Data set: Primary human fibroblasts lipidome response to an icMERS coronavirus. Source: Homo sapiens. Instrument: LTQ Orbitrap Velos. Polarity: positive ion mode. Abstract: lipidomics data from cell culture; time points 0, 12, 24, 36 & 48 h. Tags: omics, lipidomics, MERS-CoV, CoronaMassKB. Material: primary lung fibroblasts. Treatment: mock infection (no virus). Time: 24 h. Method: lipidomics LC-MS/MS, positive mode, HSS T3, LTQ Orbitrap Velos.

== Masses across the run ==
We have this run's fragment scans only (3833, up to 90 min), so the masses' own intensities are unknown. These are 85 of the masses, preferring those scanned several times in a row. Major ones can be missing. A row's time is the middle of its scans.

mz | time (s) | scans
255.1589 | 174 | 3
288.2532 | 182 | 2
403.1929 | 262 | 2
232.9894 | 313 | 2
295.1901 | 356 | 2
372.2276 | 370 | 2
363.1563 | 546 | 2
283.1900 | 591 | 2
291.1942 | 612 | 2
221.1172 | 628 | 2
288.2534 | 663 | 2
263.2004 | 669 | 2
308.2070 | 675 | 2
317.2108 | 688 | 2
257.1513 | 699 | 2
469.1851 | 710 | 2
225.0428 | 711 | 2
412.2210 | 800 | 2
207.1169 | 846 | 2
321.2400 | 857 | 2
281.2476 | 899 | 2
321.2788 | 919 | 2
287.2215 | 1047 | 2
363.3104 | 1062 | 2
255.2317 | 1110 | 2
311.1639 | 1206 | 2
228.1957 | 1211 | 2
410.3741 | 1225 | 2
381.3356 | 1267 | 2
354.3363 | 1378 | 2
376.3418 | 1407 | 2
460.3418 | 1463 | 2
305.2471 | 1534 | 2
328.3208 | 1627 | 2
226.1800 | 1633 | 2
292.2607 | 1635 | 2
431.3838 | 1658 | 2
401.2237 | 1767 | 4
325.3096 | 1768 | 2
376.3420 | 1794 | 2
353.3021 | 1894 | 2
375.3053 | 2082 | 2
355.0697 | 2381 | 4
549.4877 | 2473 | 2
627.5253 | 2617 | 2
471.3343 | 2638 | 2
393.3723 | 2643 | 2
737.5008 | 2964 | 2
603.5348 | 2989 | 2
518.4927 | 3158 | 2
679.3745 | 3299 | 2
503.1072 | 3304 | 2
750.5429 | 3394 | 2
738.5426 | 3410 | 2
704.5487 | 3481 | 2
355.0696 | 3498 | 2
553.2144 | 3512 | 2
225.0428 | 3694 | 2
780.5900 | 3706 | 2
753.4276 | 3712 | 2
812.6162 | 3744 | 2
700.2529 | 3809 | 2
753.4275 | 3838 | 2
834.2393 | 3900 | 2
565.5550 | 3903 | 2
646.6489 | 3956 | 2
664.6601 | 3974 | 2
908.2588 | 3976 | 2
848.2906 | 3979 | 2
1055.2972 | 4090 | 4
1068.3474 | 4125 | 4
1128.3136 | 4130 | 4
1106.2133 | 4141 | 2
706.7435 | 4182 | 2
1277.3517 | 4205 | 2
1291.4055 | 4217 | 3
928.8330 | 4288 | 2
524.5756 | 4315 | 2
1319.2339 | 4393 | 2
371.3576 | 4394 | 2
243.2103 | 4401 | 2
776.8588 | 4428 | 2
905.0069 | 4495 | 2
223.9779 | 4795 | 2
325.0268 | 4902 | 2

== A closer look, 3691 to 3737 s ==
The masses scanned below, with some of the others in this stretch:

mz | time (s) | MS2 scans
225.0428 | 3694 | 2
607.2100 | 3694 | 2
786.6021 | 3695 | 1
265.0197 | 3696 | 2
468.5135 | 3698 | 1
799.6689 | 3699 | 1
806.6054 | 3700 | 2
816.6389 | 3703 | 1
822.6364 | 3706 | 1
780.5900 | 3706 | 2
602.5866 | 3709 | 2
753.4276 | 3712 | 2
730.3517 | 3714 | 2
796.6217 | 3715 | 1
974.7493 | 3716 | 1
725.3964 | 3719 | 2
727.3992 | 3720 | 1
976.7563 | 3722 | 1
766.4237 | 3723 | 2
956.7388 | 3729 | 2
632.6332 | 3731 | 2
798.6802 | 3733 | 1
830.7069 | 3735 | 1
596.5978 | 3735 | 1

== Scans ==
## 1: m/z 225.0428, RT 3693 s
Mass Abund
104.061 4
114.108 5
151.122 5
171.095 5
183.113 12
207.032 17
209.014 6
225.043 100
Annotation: Reads as siloxane background ion. Confidence 0.95.

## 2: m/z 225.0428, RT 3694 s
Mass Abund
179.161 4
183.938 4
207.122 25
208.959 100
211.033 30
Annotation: Reads as siloxane background ion. A better scan would help confirm this. Confidence 0.93.

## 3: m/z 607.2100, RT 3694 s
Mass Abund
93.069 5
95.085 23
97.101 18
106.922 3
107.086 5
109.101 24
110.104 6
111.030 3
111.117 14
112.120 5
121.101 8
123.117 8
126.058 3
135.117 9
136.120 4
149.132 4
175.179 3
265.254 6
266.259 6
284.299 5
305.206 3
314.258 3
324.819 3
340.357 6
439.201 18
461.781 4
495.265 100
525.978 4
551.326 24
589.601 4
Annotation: Small ions: 135.117 C10H15+, 123.117 C9H15+, 121.101 C9H13+, 111.117 C8H15+, 109.101 C8H13+, 97.101 C7H13+, 95.085 C7H11+.

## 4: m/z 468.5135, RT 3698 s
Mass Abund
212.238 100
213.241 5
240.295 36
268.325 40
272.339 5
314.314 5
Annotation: Ion formula probably C31H66NO+. Confidence 0.61.
Peak assignments: 212.238 C14H30N+

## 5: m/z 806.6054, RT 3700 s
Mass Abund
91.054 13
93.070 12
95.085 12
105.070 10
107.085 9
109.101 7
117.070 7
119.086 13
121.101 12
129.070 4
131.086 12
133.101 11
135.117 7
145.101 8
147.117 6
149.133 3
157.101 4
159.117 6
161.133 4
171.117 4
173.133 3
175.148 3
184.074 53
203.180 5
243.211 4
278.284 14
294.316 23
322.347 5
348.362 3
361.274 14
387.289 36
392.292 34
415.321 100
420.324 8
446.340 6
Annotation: Ion formula probably C47H85NO7P+. Confidence 0.69.
Peak assignments: 446.340 C24H49NO4P+ | 415.321 C27H43O3+ | 392.292 C20H43NO4P+ | 387.289 C25H39O3+ | 361.274 C23H37O3+ | 322.347 C22H44N+ | 294.316 C20H40N+ | 278.284 C19H36N+ | 243.211 C18H27+ | 203.180 C15H23+ | 184.074 C5H15NO4P+ | 161.133 C12H17+ | 159.117 C12H15+ | 147.117 C11H15+ | 145.101 C11H13+ | 135.117 C10H15+ | 133.101 C10H13+ | 131.086 C10H11+ | 121.101 C9H13+ | 119.086 C9H11+ | 117.070 C9H9+ | 109.101 C8H13+ | 107.085 C8H11+ | 105.070 C8H9+ | 95.085 C7H11+ | 93.070 C7H9+ | 91.054 C7H7+

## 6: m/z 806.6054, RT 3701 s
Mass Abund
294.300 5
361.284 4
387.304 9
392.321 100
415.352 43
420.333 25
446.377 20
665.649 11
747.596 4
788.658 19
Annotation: Ion formula probably C47H85NO7P+. A better scan would help confirm this. Confidence 0.75.
Peak assignments: 665.649 C46H83NO+• | 446.377 C25H53NO3P+

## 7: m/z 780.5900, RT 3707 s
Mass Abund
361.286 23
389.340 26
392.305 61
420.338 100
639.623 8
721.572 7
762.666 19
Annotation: Ion formula probably C45H83NO7P+. Confidence 0.77.
Peak assignments: 389.340 C26H45O2+ | 361.286 C20H42O3P+

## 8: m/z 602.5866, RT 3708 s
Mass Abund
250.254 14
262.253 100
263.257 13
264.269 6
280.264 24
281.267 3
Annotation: Tentatively the lipid Cer 40:2;O2 (C40H77NO3, [M+H-H2O]+). Confidence 0.66.
Peak assignments: 280.264 C18H34NO+ | 264.269 C18H34N+ | 262.253 C18H32N+ | 250.254 C17H32N+

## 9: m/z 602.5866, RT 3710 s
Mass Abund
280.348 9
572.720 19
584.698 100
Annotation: The ion is C40H76NO2+. A better scan would help confirm this. Some main peaks are unassigned, so the spectrum may be mixed.

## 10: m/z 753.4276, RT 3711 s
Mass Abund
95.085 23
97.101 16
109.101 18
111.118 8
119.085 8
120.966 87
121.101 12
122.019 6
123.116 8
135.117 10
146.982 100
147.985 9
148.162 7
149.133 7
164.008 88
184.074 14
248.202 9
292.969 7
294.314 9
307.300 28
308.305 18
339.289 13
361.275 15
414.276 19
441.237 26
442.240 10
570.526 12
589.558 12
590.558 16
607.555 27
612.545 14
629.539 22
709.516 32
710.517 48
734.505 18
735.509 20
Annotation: Small ions: 149.133 C11H17+, 135.117 C10H15+, 121.101 C9H13+, 119.085 C9H11+, 109.101 C8H13+, 97.101 C7H13+, 95.085 C7H11+.

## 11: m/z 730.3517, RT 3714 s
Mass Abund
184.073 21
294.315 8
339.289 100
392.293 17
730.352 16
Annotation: Formula candidates: C49H48NO5+, score 0.11.

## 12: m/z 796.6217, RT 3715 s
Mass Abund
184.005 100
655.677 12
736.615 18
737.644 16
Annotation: Ion formula probably C46H87NO7P+. A better scan would help confirm this. Some main peaks are unassigned, so the spectrum may be mixed.

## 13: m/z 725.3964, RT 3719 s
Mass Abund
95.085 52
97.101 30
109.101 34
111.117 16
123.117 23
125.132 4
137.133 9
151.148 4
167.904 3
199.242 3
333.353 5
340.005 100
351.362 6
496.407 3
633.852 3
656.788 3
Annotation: Small ions: 137.133 C10H17+, 123.117 C9H15+, 111.117 C8H15+, 109.101 C8H13+, 97.101 C7H13+, 95.085 C7H11+.

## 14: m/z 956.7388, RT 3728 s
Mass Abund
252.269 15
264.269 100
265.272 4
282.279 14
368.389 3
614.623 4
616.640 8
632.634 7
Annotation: Tentatively the lipid Hex2Cer 42:1;O2 (C54H103NO13, [M+H-H2O]+). Confidence 0.67.
Peak assignments: 632.634 C42H82NO2+ | 616.640 C42H82NO+ | 282.279 C18H36NO+ | 264.269 C18H34N+ | 252.269 C17H34N+

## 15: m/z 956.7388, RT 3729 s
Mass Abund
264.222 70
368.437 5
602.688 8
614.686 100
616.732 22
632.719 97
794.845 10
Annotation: Ion formula probably C54H102NO12+.

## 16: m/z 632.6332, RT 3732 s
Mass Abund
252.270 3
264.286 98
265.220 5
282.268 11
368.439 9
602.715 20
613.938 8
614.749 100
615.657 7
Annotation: The ion is C42H82NO2+. A better scan would help confirm this. Some main peaks are unassigned, so the spectrum may be mixed.

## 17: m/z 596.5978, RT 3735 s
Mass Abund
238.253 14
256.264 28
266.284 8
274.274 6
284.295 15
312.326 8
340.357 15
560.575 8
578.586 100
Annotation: Likely the lipid Cer 38:0;O2 (C38H77NO3, [M+H]+). Confidence 0.82.
Peak assignments: 578.586 C38H76NO2+ (H2O lost) | 560.575 C38H74NO+ (2 H2O lost) | 340.357 C22H46NO+ | 312.326 C20H42NO+ | 284.295 C18H38NO+ | 274.274 C16H36NO2+ | 266.284 C18H36N+ | 256.264 C16H34NO+ | 238.253 C16H32N+

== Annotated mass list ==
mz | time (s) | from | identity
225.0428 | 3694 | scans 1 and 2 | probably a siloxane background ion
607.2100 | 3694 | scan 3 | unlabelled
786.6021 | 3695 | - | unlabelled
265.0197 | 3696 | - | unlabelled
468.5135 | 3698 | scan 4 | tentatively C31H66NO+
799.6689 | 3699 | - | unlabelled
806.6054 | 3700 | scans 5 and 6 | tentatively C47H85NO7P+
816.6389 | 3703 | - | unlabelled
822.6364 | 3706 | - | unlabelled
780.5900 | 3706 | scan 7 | tentatively C45H83NO7P+
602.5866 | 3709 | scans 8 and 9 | tentatively Cer 40:2;O2, C40H77NO3 [M+H-H2O]+
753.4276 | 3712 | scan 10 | unlabelled
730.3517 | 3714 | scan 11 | unlabelled
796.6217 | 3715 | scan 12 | tentatively C46H87NO7P+ (the spectrum may be mixed)
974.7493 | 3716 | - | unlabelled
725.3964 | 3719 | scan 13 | unlabelled
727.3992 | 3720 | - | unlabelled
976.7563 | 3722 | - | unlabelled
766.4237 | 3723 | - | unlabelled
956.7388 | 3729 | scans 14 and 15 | tentatively Hex2Cer 42:1;O2, C54H103NO13 [M+H-H2O]+
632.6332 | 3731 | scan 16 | probably C42H82NO2+ (the spectrum may be mixed)
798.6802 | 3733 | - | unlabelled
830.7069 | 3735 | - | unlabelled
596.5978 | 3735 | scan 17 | likely Cer 38:0;O2, C38H77NO3 [M+H]+